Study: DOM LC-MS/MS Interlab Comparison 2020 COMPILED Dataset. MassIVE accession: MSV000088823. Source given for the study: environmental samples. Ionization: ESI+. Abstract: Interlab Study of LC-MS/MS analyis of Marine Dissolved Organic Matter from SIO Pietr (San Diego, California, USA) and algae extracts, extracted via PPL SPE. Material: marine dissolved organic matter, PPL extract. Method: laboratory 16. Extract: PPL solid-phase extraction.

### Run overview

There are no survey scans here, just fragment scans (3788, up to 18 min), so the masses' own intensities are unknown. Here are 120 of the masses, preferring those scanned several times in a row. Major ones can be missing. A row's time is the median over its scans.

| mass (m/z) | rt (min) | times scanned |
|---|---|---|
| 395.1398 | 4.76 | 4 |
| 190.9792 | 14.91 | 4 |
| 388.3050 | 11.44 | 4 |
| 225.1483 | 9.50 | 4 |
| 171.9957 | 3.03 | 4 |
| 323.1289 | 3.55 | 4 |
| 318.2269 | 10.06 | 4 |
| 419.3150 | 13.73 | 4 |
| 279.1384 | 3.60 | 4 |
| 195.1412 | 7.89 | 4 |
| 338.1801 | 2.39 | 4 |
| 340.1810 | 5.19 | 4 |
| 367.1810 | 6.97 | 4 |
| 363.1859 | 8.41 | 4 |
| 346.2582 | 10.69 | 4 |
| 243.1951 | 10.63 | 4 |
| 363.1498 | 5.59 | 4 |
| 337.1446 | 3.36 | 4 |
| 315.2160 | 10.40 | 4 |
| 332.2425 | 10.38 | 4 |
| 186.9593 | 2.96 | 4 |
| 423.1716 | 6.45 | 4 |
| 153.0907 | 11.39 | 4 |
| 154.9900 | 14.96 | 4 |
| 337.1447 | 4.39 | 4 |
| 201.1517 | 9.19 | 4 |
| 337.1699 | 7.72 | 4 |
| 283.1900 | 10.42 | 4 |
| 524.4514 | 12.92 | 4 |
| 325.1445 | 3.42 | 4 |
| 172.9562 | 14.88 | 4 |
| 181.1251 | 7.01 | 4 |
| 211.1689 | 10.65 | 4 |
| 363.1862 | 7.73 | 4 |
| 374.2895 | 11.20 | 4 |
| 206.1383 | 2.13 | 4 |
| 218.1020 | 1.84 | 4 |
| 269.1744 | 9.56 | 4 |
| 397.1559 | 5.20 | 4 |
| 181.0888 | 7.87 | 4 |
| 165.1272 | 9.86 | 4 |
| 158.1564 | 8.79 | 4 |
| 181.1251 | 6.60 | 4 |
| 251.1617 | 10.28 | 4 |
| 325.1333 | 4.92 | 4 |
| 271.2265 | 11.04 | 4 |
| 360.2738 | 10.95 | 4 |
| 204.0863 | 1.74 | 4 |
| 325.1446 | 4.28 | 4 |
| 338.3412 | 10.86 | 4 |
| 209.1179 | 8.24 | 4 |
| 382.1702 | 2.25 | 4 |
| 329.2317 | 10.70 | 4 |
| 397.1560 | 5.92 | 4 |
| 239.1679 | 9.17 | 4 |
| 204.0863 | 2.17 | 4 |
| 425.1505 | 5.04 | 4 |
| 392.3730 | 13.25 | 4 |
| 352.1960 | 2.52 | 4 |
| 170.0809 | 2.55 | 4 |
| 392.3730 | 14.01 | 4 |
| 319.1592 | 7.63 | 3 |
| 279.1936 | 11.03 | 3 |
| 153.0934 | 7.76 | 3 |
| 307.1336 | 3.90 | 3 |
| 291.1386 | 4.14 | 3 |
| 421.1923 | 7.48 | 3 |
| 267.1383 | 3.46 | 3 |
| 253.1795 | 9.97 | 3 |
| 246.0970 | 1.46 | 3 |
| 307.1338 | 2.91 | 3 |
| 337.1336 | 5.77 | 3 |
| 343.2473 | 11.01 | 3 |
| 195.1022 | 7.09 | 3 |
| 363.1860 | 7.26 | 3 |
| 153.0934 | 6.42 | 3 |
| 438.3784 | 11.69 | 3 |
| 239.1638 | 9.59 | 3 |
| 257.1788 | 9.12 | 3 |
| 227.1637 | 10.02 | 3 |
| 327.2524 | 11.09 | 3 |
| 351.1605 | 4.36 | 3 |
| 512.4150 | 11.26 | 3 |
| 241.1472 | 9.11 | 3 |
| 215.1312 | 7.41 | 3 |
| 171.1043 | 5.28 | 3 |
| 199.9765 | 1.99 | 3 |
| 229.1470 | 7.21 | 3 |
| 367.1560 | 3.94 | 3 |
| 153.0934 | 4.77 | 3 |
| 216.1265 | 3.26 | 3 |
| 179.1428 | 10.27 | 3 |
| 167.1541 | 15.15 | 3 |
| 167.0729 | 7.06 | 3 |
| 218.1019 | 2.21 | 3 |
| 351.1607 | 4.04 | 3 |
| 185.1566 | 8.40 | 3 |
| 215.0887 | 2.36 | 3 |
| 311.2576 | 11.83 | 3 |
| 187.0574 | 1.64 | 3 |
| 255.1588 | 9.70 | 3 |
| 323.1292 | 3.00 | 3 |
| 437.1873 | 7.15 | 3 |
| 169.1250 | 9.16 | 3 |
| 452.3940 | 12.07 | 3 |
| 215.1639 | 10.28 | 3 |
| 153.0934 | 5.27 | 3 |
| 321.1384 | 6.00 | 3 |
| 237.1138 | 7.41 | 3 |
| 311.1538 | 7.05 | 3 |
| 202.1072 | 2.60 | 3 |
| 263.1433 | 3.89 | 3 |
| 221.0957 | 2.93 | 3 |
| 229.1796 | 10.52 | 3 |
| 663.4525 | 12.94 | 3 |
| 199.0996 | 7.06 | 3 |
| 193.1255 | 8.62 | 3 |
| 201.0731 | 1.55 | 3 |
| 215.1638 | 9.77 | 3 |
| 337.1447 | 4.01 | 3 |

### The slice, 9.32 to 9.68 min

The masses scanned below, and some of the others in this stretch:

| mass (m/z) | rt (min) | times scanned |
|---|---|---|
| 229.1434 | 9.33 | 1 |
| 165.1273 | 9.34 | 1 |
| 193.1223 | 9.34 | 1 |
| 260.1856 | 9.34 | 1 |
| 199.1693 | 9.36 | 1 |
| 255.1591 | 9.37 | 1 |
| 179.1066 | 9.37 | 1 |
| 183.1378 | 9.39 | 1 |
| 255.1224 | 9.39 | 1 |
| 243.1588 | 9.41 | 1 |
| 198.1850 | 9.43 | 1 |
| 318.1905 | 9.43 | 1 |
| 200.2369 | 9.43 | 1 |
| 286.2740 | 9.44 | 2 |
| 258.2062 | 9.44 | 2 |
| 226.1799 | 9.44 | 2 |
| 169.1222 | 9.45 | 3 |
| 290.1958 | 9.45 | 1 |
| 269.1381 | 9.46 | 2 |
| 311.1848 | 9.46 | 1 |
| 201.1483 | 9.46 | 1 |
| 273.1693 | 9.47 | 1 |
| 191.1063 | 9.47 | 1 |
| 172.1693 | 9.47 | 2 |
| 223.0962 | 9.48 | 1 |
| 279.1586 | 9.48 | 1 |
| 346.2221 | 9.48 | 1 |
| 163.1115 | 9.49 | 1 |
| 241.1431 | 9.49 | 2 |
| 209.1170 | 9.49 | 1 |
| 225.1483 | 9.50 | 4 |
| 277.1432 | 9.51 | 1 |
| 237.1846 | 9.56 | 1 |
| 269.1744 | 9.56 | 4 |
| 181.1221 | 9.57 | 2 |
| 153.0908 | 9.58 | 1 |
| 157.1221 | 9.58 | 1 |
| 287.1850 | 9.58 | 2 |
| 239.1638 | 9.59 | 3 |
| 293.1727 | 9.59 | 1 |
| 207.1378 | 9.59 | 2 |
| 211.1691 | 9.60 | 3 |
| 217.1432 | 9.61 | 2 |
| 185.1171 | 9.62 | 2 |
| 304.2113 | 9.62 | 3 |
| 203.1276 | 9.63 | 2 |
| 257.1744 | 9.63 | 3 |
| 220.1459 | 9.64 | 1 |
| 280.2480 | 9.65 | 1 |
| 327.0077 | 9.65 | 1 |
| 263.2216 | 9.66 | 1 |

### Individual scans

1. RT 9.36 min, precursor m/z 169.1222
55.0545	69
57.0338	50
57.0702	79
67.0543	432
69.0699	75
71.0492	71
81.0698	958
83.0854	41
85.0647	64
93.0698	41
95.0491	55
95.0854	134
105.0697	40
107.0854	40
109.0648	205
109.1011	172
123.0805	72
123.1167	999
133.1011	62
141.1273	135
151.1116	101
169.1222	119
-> The ion is C10H17O2+.
Peak formulas, by exact mass:
  55.0545 C4H7+
  57.0338 C3H5O+
  57.0702 C4H9+
  67.0543 C5H7+
  69.0699 C5H9+
  71.0492 C4H7O+ (C6H10O lost)
  81.0698 C6H9+ (C4H8O2 lost)
  83.0854 C6H11+ (C4H6O2 lost)
  85.0647 C5H9O+ (C5H8O lost)
  93.0698 C7H9+ (C3H8O2 lost)
  95.0491 C6H7O+ (C4H10O lost)
  95.0854 C7H11+ (C3H6O2 lost)
  105.0697 C8H9+
  107.0854 C8H11+ (C2H6O2 lost)
  109.0648 C7H9O+ (C3H8O lost)
  109.1011 C8H13+ (C2H4O2 lost)
  123.0805 C8H11O+ (C2H6O lost)
  123.1167 C9H15+ (CH2O2 lost)
  133.1011 C10H13+ (2 H2O lost)
  141.1273 C9H17O+ (CO lost)
  151.1116 C10H15O+ (H2O lost)
  169.1222 precursor

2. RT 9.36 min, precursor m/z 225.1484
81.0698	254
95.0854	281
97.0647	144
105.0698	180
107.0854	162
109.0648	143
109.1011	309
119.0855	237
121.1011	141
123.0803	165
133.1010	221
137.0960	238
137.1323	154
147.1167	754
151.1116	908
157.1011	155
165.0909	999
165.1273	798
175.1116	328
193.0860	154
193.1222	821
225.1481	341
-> C13H21O3+; most likely C13H20O3 as [M+H]+. No structure assigned.
Peak formulas, by exact mass:
  81.0698 C6H9+
  95.0854 C7H11+
  97.0647 C6H9O+
  105.0698 C8H9+
  107.0854 C8H11+
  109.0648 C7H9O+
  109.1011 C8H13+
  119.0855 C9H11+
  121.1011 C9H13+
  123.0803 C8H11O+
  133.1010 C10H13+ (C3H8O3 lost)
  137.0960 C9H13O+ (C4H8O2 lost)
  137.1323 C10H17+ (C3H4O3 lost)
  147.1167 C11H15+ (C2H6O3 lost)
  151.1116 C10H15O+ (C3H6O2 lost)
  157.1011 C12H13+
  165.0909 C10H13O2+ (C3H8O lost)
  165.1273 C11H17O+ (C2H4O2 lost)
  175.1116 C12H15O+
  193.1222 C12H17O2+ (CH4O lost)
  225.1481 precursor

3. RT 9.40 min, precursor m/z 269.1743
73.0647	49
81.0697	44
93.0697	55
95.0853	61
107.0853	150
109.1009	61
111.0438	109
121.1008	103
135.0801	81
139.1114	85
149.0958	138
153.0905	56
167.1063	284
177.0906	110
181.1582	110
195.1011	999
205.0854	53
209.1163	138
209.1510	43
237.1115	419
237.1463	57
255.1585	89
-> The ion is C15H25O4+.
Peak formulas, by exact mass:
  73.0647 C4H9O+
  81.0697 C6H9+
  93.0697 C7H9+
  95.0853 C7H11+
  107.0853 C8H11+
  109.1009 C8H13+
  111.0438 C6H7O2+
  121.1008 C9H13+
  135.0801 C9H11O+
  139.1114 C9H15O+
  149.0958 C10H13O+
  153.0905 C9H13O2+
  167.1063 C10H15O2+
  181.1582 C12H21O+ (C3H4O3 lost)
  195.1011 C11H15O3+ (C4H10O lost)
  209.1163 C12H17O3+ (C3H8O lost)
  255.1585 C14H23O4+ (CH2 lost)

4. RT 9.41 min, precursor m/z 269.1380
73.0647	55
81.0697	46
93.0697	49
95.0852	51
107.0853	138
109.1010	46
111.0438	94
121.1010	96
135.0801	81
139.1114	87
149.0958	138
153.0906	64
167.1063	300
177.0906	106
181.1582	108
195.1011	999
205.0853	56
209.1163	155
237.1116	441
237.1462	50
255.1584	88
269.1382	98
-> C14H21O5+; most likely C14H20O5 as [M+H]+. No structure assigned.
Peak formulas, by exact mass:
  73.0647 C4H9O+
  81.0697 C6H9+
  93.0697 C7H9+
  95.0852 C7H11+
  107.0853 C8H11+
  109.1010 C8H13+
  111.0438 C6H7O2+
  121.1010 C9H13+
  135.0801 C9H11O+
  139.1114 C9H15O+
  149.0958 C10H13O+
  153.0906 C9H13O2+
  167.1063 C10H15O2+
  177.0906 C11H13O2+ (C3H8O3 lost)
  181.1582 C12H21O+ (C2O4 lost)
  195.1011 C11H15O3+ (C3H6O2 lost)
  205.0853 C12H13O3+
  209.1163 C12H17O3+ (C2H4O2 lost)
  237.1116 C13H17O4+ (CH4O lost)
  269.1382 precursor

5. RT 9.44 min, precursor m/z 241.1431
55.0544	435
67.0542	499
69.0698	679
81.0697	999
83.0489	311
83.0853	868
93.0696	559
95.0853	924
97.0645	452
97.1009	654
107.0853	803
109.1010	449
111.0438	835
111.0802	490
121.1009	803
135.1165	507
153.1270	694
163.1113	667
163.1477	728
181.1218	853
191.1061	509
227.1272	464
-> Level 3: related to the [M+H]+ ion of Brassylic acid, O=C(O)CCCCCCCCCCCC(=O)O, with -H4 (-4.0313 Da). Likely C13H20O4, observed as [M+H]+. Treat the relationship as a lead only.
Peak formulas, by exact mass:
  55.0544 C4H7+
  67.0542 C5H7+
  69.0698 C5H9+
  81.0697 C6H9+
  83.0489 C5H7O+
  83.0853 C6H11+
  93.0696 C7H9+
  95.0853 C7H11+
  97.0645 C6H9O+
  97.1009 C7H13+
  107.0853 C8H11+
  109.1010 C8H13+
  111.0438 C6H7O2+
  111.0802 C7H11O+
  121.1009 C9H13+
  135.1165 C10H15+
  163.1477 C12H19+ (CH2O4 lost)

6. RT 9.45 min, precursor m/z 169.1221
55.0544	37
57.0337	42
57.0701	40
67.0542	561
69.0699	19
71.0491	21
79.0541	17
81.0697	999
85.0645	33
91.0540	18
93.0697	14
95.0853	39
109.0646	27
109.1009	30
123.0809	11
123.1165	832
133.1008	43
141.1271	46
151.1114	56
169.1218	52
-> The ion is C10H17O2+.
Peak formulas, by exact mass:
  57.0337 C3H5O+
  57.0701 C4H9+
  67.0542 C5H7+
  81.0697 C6H9+ (C4H8O2 lost)
  123.1165 C9H15+ (CH2O2 lost)
  133.1008 C10H13+ (2 H2O lost)
  141.1271 C9H17O+ (CO lost)
  151.1114 C10H15O+ (H2O lost)
  169.1218 precursor

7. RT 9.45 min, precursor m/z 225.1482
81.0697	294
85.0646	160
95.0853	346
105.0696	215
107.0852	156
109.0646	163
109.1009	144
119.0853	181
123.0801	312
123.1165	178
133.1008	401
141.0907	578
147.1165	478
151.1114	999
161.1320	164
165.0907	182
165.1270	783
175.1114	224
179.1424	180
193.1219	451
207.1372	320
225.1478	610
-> C13H21O3+; most likely C13H20O3 as [M+H]+. No structure assigned.
Peak formulas, by exact mass:
  81.0697 C6H9+
  85.0646 C5H9O+
  95.0853 C7H11+
  105.0696 C8H9+
  107.0852 C8H11+
  109.0646 C7H9O+
  109.1009 C8H13+
  119.0853 C9H11+
  123.0801 C8H11O+
  123.1165 C9H15+
  133.1008 C10H13+ (C3H8O3 lost)
  141.0907 C8H13O2+ (C5H8O lost)
  147.1165 C11H15+ (C2H6O3 lost)
  151.1114 C10H15O+ (C3H6O2 lost)
  161.1320 C12H17+ (CH2O2 + H2O lost)
  165.0907 C10H13O2+ (C3H8O lost)
  165.1270 C11H17O+ (C2H4O2 lost)
  175.1114 C12H15O+
  179.1424 C12H19O+ (CH2O2 lost)
  193.1219 C12H17O2+ (CH4O lost)
  207.1372 C13H19O2+ (H2O lost)
  225.1478 precursor

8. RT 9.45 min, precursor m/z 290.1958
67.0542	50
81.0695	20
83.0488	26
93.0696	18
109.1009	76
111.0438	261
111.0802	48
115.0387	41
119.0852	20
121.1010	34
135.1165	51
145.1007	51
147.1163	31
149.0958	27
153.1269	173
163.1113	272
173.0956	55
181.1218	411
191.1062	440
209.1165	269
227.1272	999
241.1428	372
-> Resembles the [M+NH4]+ spectrum of 4-Oxododecanedioic acid (O=C(O)CCCCCCCC(=O)CCC(=O)O, m/z 262.1649); the precursor differs by +C2H4. Formula C14H24O5, [M+NH4]+. Treat the relationship as a lead only.
Peak formulas, by exact mass:
  83.0488 C5H7O+
  93.0696 C7H9+
  109.1009 C8H13+
  111.0438 C6H7O2+
  111.0802 C7H11O+
  119.0852 C9H11+
  121.1010 C9H13+
  135.1165 C10H15+
  145.1007 C11H13+
  147.1163 C11H15+
  149.0958 C10H13O+
  153.1269 C10H17O+
  163.1113 C11H15O+
  173.0956 C12H13O+
  181.1218 C11H17O2+
  191.1062 C12H15O2+
  209.1165 C12H17O3+
  227.1272 C12H19O4+

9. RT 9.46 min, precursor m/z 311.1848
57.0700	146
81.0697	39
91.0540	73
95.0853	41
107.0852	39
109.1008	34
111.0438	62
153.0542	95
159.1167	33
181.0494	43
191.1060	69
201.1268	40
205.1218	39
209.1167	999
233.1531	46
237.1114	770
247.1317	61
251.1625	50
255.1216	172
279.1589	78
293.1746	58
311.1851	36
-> The ion is C17H27O5+.
Peak formulas, by exact mass:
  57.0700 C4H9+
  91.0540 C7H7+
  95.0853 C7H11+
  111.0438 C6H7O2+
  153.0542 C8H9O3+
  181.0494 C9H9O4+
  191.1060 C12H15O2+
  201.1268 C14H17O+
  209.1167 C12H17O3+
  233.1531 C15H21O2+ (C2H6O3 lost)
  237.1114 C13H17O4+ (C4H10O lost)
  247.1317 C15H19O3+
  255.1216 C13H19O5+ (C4H8 lost)
  279.1589 C16H23O4+ (CH4O lost)
  293.1746 C17H25O4+ (H2O lost)
  311.1851 precursor

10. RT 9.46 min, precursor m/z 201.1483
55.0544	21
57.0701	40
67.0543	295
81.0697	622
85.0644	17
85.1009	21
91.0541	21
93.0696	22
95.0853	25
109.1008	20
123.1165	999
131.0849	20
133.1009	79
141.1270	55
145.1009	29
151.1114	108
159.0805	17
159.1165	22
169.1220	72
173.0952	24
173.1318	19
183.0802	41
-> C11H21O3+; most likely C11H20O3 as [M+H]+. No structure assigned.
Peak formulas, by exact mass:
  67.0543 C5H7+
  81.0697 C6H9+
  123.1165 C9H15+ (C2H6O3 lost)
  133.1009 C10H13+
  141.1270 C9H17O+ (C2H4O2 lost)
  151.1114 C10H15O+
  169.1220 C10H17O2+ (CH4O lost)

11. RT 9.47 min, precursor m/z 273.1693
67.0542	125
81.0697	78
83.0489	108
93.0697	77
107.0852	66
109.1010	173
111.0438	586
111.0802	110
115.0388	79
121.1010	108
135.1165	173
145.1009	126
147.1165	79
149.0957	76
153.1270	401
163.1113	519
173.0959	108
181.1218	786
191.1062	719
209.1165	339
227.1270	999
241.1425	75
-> Appears at about the same time as scan 8, and together they fit one molecule, C14H24O5, as [M+NH4]+ there and [M+H]+ here. So this ion is probably C14H25O5+.
Peak formulas, by exact mass:
  67.0542 C5H7+
  81.0697 C6H9+
  83.0489 C5H7O+
  93.0697 C7H9+
  107.0852 C8H11+
  109.1010 C8H13+
  111.0438 C6H7O2+
  111.0802 C7H11O+
  115.0388 C5H7O3+
  121.1010 C9H13+
  135.1165 C10H15+
  145.1009 C11H13+
  147.1165 C11H15+
  149.0957 C10H13O+
  153.1270 C10H17O+
  163.1113 C11H15O+
  173.0959 C12H13O+
  181.1218 C11H17O2+ (C3H8O3 lost)
  191.1062 C12H15O2+
  209.1165 C12H17O3+
  227.1270 C12H19O4+ (C2H6O lost)
  241.1425 C13H21O4+ (CH4O lost)

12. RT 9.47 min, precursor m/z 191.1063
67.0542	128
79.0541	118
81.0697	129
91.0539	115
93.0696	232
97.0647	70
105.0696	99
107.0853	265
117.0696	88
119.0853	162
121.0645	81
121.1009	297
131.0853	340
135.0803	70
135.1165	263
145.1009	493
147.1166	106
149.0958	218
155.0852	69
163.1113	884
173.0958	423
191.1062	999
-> The ion is C12H15O2+.
Peak formulas, by exact mass:
  67.0542 C5H7+
  79.0541 C6H7+
  81.0697 C6H9+
  91.0539 C7H7+
  93.0696 C7H9+ (C5H6O2 lost)
  97.0647 C6H9O+ (C6H6O lost)
  105.0696 C8H9+ (C4H6O2 lost)
  107.0853 C8H11+ (C4H4O2 lost)
  117.0696 C9H9+ (C3H6O2 lost)
  119.0853 C9H11+ (C3H4O2 lost)
  121.0645 C8H9O+ (C4H6O lost)
  121.1009 C9H13+ (C3H2O2 lost)
  131.0853 C10H11+ (C2H4O2 lost)
  135.0803 C9H11O+ (C3H4O lost)
  135.1165 C10H15+ (C2O2 lost)
  145.1009 C11H13+ (CH2O2 lost)
  147.1166 C11H15+ (CO2 lost)
  149.0958 C10H13O+ (C2H2O lost)
  155.0852 C12H11+ (2 H2O lost)
  163.1113 C11H15O+ (CO lost)
  173.0958 C12H13O+ (H2O lost)
  191.1062 precursor

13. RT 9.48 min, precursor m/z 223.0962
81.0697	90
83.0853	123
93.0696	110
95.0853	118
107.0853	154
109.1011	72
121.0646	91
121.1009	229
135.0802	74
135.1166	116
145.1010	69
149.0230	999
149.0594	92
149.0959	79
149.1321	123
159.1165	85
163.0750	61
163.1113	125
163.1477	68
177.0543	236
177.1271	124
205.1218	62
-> [M+H]+ of C12H14O4; a weak lead is Diethyl phthalate, CCOC(=O)c1ccccc1C(=O)OCC or something close to it.
Peak formulas, by exact mass:
  81.0697 C6H9+
  83.0853 C6H11+
  93.0696 C7H9+
  95.0853 C7H11+
  107.0853 C8H11+
  109.1011 C8H13+
  121.0646 C8H9O+
  121.1009 C9H13+
  135.0802 C9H11O+ (C3H4O3 lost)
  135.1166 C10H15+ (C2O4 lost)
  145.1010 C11H13+ (CH2O4 lost)
  149.0230 C8H5O3+ (C4H10O lost)
  149.0594 C9H9O2+ (C3H6O2 lost)
  149.0959 C10H13O+ (C2H2O3 lost)
  163.0750 C10H11O2+ (C2H4O2 lost)
  177.0543 C10H9O3+ (C2H6O lost)
Possible structures for C12H14O4 [M+H]+ (probability):
  Diethyl phthalate, CCOC(=O)c1ccccc1C(=O)OCC 11%
  something else 89%

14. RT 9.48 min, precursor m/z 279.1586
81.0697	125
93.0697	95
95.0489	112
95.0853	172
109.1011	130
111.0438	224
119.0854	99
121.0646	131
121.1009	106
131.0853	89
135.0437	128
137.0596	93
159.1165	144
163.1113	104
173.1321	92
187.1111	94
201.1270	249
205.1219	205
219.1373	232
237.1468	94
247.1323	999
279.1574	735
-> The ion is C16H23O4+.
Peak formulas, by exact mass:
  81.0697 C6H9+
  93.0697 C7H9+
  95.0489 C6H7O+
  95.0853 C7H11+
  109.1011 C8H13+
  111.0438 C6H7O2+
  119.0854 C9H11+
  121.0646 C8H9O+
  121.1009 C9H13+
  131.0853 C10H11+
  135.0437 C8H7O2+
  137.0596 C8H9O2+
  159.1165 C12H15+
  163.1113 C11H15O+
  173.1321 C13H17+
  187.1111 C13H15O+ (C3H8O3 lost)
  201.1270 C14H17O+ (C2H6O3 lost)
  205.1219 C13H17O2+ (C3H6O2 lost)
  219.1373 C14H19O2+ (C2H4O2 lost)
  247.1323 C15H19O3+ (CH4O lost)
  279.1574 precursor

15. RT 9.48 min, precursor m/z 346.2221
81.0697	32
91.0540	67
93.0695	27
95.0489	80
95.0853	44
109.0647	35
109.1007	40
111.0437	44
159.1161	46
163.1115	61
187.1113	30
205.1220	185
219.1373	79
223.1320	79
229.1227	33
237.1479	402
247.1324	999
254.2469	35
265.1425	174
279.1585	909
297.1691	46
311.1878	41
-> C17H32NO6+; most likely C17H28O6 as [M+NH4]+. No structure assigned.
Peak formulas, by exact mass:
  91.0540 C7H7+
  95.0489 C6H7O+
  95.0853 C7H11+
  109.1007 C8H13+
  111.0437 C6H7O2+
  159.1161 C12H15+
  163.1115 C11H15O+
  219.1373 C14H19O2+
  237.1479 C14H21O3+
  247.1324 C15H19O3+
  265.1425 C15H21O4+
  279.1585 C16H23O4+
  297.1691 C16H25O5+

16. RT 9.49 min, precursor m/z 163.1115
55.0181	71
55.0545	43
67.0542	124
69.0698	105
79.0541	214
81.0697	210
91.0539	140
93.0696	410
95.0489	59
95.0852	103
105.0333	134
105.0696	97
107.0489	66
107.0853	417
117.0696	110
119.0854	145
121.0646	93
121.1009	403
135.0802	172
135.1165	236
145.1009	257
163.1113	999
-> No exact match. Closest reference: 3-(2-methylpropyl)-3a,4,5,6-tetrahydro-2-benzofuran-1(3h)-one, CC(C)CC1OC(=O)C2=CCCCC21 ([M+H-H2O]+ 177.1274), shifted by -14.0157 (-CH2). That gives C11H15O+. The scaffold is a hypothesis.
Peak formulas, by exact mass:
  55.0181 C3H3O+
  55.0545 C4H7+
  67.0542 C5H7+ (C6H8O lost)
  69.0698 C5H9+ (C6H6O lost)
  79.0541 C6H7+ (C5H8O lost)
  81.0697 C6H9+ (C5H6O lost)
  91.0539 C7H7+ (C4H8O lost)
  93.0696 C7H9+ (C4H6O lost)
  95.0489 C6H7O+ (C5H8 lost)
  95.0852 C7H11+ (C4H4O lost)
  105.0696 C8H9+ (C3H6O lost)
  107.0489 C7H7O+ (C4H8 lost)
  107.0853 C8H11+ (C3H4O lost)
  117.0696 C9H9+ (C2H6O lost)
  119.0854 C9H11+ (C2H4O lost)
  121.0646 C8H9O+ (C3H6 lost)
  121.1009 C9H13+ (C2H2O lost)
  135.0802 C9H11O+ (C2H4 lost)
  135.1165 C10H15+ (CO lost)
  145.1009 C11H13+ (H2O lost)
  163.1113 precursor

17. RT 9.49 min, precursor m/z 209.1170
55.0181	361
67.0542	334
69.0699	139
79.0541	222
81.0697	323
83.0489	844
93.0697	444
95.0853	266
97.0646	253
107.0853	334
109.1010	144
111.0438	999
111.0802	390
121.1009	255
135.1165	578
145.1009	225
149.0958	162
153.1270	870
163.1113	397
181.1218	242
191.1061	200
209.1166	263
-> The ion is C12H17O3+.
Peak formulas, by exact mass:
  55.0181 C3H3O+
  67.0542 C5H7+
  69.0699 C5H9+
  79.0541 C6H7+
  81.0697 C6H9+
  83.0489 C5H7O+
  93.0697 C7H9+
  95.0853 C7H11+
  97.0646 C6H9O+
  107.0853 C8H11+
  109.1010 C8H13+
  111.0438 C6H7O2+ (C6H10O lost)
  111.0802 C7H11O+ (C5H6O2 lost)
  121.1009 C9H13+ (C3H4O3 lost)
  135.1165 C10H15+ (C2H2O3 lost)
  145.1009 C11H13+ (CH2O2 + H2O lost)
  149.0958 C10H13O+ (C2H4O2 lost)
  153.1270 C10H17O+ (C2O2 lost)
  163.1113 C11H15O+ (CH2O2 lost)
  181.1218 C11H17O2+ (CO lost)
  191.1061 C12H15O2+ (H2O lost)
  209.1166 precursor

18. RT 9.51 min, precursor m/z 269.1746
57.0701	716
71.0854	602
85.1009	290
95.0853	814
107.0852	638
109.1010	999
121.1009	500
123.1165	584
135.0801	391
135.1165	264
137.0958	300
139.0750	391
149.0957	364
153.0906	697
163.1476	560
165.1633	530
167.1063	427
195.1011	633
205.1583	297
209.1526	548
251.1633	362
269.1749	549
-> The ion is C15H25O4+.
Peak formulas, by exact mass:
  57.0701 C4H9+
  71.0854 C5H11+
  85.1009 C6H13+
  95.0853 C7H11+
  107.0852 C8H11+
  109.1010 C8H13+
  121.1009 C9H13+
  123.1165 C9H15+
  135.0801 C9H11O+
  135.1165 C10H15+
  137.0958 C9H13O+
  139.0750 C8H11O2+
  149.0957 C10H13O+
  153.0906 C9H13O2+
  163.1476 C12H19+
  165.1633 C12H21+
  167.1063 C10H15O2+
  195.1011 C11H15O3+ (C4H10O lost)
  205.1583 C14H21O+ (CH2O2 + H2O lost)
  209.1526 C13H21O2+ (C2H4O2 lost)
  251.1633 C15H23O3+ (H2O lost)
  269.1749 precursor

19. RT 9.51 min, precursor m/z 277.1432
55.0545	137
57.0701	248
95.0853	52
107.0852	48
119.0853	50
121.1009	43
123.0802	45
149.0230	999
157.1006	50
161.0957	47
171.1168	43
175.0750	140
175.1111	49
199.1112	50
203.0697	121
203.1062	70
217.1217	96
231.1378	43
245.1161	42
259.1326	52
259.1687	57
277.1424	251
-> The ion is C16H21O4+.
Peak formulas, by exact mass:
  55.0545 C4H7+
  57.0701 C4H9+
  95.0853 C7H11+
  107.0852 C8H11+
  119.0853 C9H11+
  121.1009 C9H13+
  123.0802 C8H11O+
  149.0230 C8H5O3+
  157.1006 C12H13+
  161.0957 C11H13O+
  171.1168 C13H15+
  175.0750 C11H11O2+
  175.1111 C12H15O+
  199.1112 C14H15O+ (C2H6O3 lost)
  203.0697 C12H11O3+ (C4H10O lost)
  203.1062 C13H15O2+ (C3H6O2 lost)
  217.1217 C14H17O2+ (C2H4O2 lost)
  231.1378 C15H19O2+ (CH2O2 lost)
  245.1161 C15H17O3+ (CH4O lost)
  259.1326 C16H19O3+ (H2O lost)
  277.1424 precursor

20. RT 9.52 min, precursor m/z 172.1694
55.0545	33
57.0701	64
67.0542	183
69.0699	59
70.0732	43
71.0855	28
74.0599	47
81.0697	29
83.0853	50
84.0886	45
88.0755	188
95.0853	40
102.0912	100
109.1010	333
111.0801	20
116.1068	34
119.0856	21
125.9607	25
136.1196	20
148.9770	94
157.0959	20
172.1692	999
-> C10H22NO+; most likely C10H21NO as [M+H]+. No structure assigned.
Peak formulas, by exact mass:
  55.0545 C4H7+
  57.0701 C4H9+
  67.0542 C5H7+
  69.0699 C5H9+
  71.0855 C5H11+
  74.0599 C3H8NO+ (C7H14 lost)
  81.0697 C6H9+
  83.0853 C6H11+ (C4H11NO lost)
  88.0755 C4H10NO+ (C6H12 lost)
  95.0853 C7H11+
  102.0912 C5H12NO+ (C5H10 lost)
  109.1010 C8H13+
  116.1068 C6H14NO+ (C4H8 lost)
  172.1692 precursor
Possible structures for C10H21NO [M+H]+ (probability):
  Decanamide, CCCCCCCCCC(N)=O 44%
  something else 56%

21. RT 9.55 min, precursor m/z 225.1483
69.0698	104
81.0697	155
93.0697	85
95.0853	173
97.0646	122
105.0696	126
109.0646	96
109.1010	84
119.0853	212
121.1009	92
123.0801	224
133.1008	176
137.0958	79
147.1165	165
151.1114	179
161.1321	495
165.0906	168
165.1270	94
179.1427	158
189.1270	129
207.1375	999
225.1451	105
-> C13H21O3+; most likely C13H20O3 as [M+H]+. No structure assigned.
Peak formulas, by exact mass:
  69.0698 C5H9+
  81.0697 C6H9+
  93.0697 C7H9+
  95.0853 C7H11+
  97.0646 C6H9O+
  105.0696 C8H9+
  109.0646 C7H9O+
  109.1010 C8H13+
  119.0853 C9H11+
  121.1009 C9H13+
  123.0801 C8H11O+
  133.1008 C10H13+ (C3H8O3 lost)
  137.0958 C9H13O+ (C4H8O2 lost)
  147.1165 C11H15+ (C2H6O3 lost)
  151.1114 C10H15O+ (C3H6O2 lost)
  161.1321 C12H17+ (CH2O2 + H2O lost)
  165.0906 C10H13O2+ (C3H8O lost)
  165.1270 C11H17O+ (C2H4O2 lost)
  179.1427 C12H19O+ (CH2O2 lost)
  189.1270 C13H17O+ (2 H2O lost)
  207.1375 C13H19O2+ (H2O lost)

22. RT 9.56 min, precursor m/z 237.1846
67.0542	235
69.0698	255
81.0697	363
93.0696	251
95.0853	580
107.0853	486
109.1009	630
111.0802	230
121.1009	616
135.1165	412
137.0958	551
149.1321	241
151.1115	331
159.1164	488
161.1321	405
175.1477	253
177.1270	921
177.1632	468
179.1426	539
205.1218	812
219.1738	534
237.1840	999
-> The ion is C15H25O2+.
Peak formulas, by exact mass:
  67.0542 C5H7+
  69.0698 C5H9+
  81.0697 C6H9+
  93.0696 C7H9+
  95.0853 C7H11+
  107.0853 C8H11+
  109.1009 C8H13+
  111.0802 C7H11O+
  121.1009 C9H13+
  135.1165 C10H15+
  137.0958 C9H13O+
  149.1321 C11H17+ (C4H8O2 lost)
  151.1115 C10H15O+ (C5H10O lost)
  159.1164 C12H15+
  161.1321 C12H17+ (C3H8O2 lost)
  175.1477 C13H19+ (C2H6O2 lost)
  177.1270 C12H17O+ (C3H8O lost)
  177.1632 C13H21+ (C2H4O2 lost)
  179.1426 C12H19O+ (C3H6O lost)
  219.1738 C15H23O+ (H2O lost)
  237.1840 precursor

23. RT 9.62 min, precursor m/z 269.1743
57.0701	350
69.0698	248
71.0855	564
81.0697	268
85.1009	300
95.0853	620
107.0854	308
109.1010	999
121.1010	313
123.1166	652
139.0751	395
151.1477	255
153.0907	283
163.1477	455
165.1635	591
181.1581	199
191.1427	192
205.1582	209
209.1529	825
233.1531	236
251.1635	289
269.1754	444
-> The ion is C15H25O4+.
Peak formulas, by exact mass:
  57.0701 C4H9+
  69.0698 C5H9+
  71.0855 C5H11+
  81.0697 C6H9+
  85.1009 C6H13+
  95.0853 C7H11+
  107.0854 C8H11+
  109.1010 C8H13+
  121.1010 C9H13+
  123.1166 C9H15+
  139.0751 C8H11O2+
  151.1477 C11H19+
  153.0907 C9H13O2+
  163.1477 C12H19+
  165.1635 C12H21+
  181.1581 C12H21O+ (C3H4O3 lost)
  191.1427 C13H19O+ (C2H6O3 lost)
  205.1582 C14H21O+ (CH2O2 + H2O lost)
  209.1529 C13H21O2+ (C2H4O2 lost)
  233.1531 C15H21O2+ (2 H2O lost)
  251.1635 C15H23O3+ (H2O lost)
  269.1754 precursor

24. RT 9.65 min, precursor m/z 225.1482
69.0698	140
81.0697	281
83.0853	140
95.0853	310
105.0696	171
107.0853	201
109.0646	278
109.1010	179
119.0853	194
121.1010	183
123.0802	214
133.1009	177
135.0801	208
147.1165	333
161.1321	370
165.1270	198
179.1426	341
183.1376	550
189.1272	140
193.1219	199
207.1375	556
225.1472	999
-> The ion is C13H21O3+.
Peak formulas, by exact mass:
  69.0698 C5H9+
  81.0697 C6H9+
  83.0853 C6H11+
  95.0853 C7H11+
  105.0696 C8H9+
  107.0853 C8H11+
  109.0646 C7H9O+
  109.1010 C8H13+
  119.0853 C9H11+
  121.1010 C9H13+
  123.0802 C8H11O+
  133.1009 C10H13+ (C3H8O3 lost)
  135.0801 C9H11O+ (C4H10O2 lost)
  147.1165 C11H15+ (C2H6O3 lost)
  161.1321 C12H17+ (CH2O2 + H2O lost)
  165.1270 C11H17O+ (C2H4O2 lost)
  179.1426 C12H19O+ (CH2O2 lost)
  183.1376 C11H19O2+ (C2H2O lost)
  189.1272 C13H17O+ (2 H2O lost)
  193.1219 C12H17O2+ (CH4O lost)
  207.1375 C13H19O2+ (H2O lost)
  225.1472 precursor

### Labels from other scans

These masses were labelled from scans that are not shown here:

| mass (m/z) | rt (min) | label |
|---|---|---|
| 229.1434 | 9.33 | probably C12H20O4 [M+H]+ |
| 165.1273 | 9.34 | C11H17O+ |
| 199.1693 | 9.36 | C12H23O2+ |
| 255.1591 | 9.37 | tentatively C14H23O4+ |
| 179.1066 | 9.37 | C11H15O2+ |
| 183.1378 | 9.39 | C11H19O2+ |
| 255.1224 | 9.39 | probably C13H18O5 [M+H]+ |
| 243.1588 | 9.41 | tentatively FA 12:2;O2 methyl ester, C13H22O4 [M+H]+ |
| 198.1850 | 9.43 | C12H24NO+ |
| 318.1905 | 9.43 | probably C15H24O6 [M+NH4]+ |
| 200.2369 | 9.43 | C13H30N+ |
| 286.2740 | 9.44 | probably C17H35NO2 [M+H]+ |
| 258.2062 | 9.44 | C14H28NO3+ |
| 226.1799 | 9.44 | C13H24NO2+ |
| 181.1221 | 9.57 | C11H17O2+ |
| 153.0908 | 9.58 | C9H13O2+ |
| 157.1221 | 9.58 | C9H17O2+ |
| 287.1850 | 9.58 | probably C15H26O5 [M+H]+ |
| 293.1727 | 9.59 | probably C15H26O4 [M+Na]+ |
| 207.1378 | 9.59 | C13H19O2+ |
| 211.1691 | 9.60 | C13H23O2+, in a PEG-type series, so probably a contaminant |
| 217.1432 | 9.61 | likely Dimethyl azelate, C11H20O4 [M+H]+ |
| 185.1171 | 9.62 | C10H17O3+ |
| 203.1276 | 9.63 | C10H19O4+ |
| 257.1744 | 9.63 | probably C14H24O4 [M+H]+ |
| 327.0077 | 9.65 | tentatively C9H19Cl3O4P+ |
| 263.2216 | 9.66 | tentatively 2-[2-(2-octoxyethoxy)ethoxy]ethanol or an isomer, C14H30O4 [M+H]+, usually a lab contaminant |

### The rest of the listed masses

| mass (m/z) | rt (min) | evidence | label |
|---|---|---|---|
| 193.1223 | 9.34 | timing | probably [M+H-2H2O]+ of the molecule that gives 229.1434 (C12H20O4) |
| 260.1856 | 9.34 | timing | probably [M+NH4]+ of the molecule that gives 243.1588 (tentatively FA 12:2;O2 methyl ester) |
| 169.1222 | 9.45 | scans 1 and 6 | C10H17O2+ |
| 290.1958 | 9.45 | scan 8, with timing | probably [M+NH4]+ of the molecule that gives 273.1693 (C14H24O5) |
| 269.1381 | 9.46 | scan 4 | probably C14H20O5 [M+H]+ |
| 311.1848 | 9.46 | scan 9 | C17H27O5+ |
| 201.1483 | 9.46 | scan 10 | probably C11H20O3 [M+H]+ |
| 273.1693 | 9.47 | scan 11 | probably C14H24O5 [M+H]+ |
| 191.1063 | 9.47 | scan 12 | C12H15O2+ |
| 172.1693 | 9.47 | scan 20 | probably C10H21NO [M+H]+ |
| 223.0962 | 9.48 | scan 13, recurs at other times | tentatively Diethyl phthalate or an isomer, C12H14O4 [M+H]+, usually a lab contaminant (perhaps background, or a peak's tail) |
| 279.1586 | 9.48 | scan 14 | C16H23O4+ |
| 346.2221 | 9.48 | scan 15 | probably C17H28O6 [M+NH4]+ |
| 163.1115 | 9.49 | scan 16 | C11H15O+ |
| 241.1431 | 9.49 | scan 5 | probably C13H20O4 [M+H]+ |
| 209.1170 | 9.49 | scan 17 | C12H17O3+ |
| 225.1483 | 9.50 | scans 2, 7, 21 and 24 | probably C13H20O3 [M+H]+ |
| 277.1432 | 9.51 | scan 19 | C16H21O4+ |
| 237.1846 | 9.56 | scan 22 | C15H25O2+ |
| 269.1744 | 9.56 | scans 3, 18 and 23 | C15H25O4+ |
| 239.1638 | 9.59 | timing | probably [M+H-H2O]+ of the molecule that gives 257.1744 (C14H24O4) |
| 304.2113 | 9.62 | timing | probably [M+NH4]+ of the molecule that gives 287.1850 (C15H26O5) |
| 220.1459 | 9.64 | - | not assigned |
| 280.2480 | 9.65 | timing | probably [M+NH4]+ of the molecule that gives 263.2216 (tentatively 2-[2-(2-octoxyethoxy)ethoxy]ethanol or an isomer), usually a lab contaminant |

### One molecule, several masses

- At 9.33 min, 2 masses probably come from one molecule, C12H20O4: 229.1434 [M+H]+ and 193.1223 [M+H-2H2O]+.
- At 9.41 min, 2 masses probably come from one molecule, tentatively FA 12:2;O2 methyl ester (C13H22O4): 243.1588 [M+H]+ and 260.1856 [M+NH4]+.
- At 9.47 min, 2 masses probably come from one molecule, C14H24O5: 273.1693 [M+H]+ and 290.1958 [M+NH4]+.
- At 9.58 min, 2 masses probably come from one molecule, C15H26O5: 287.1850 [M+H]+ and 304.2113 [M+NH4]+.
- At 9.63 min, 2 masses probably come from one molecule, C14H24O4: 257.1744 [M+H]+ and 239.1638 [M+H-H2O]+.
- At 9.66 min, 2 masses probably come from one molecule, tentatively 2-[2-(2-octoxyethoxy)ethoxy]ethanol or an isomer (C14H30O4), usually a lab contaminant: 263.2216 [M+H]+ and 280.2480 [M+NH4]+.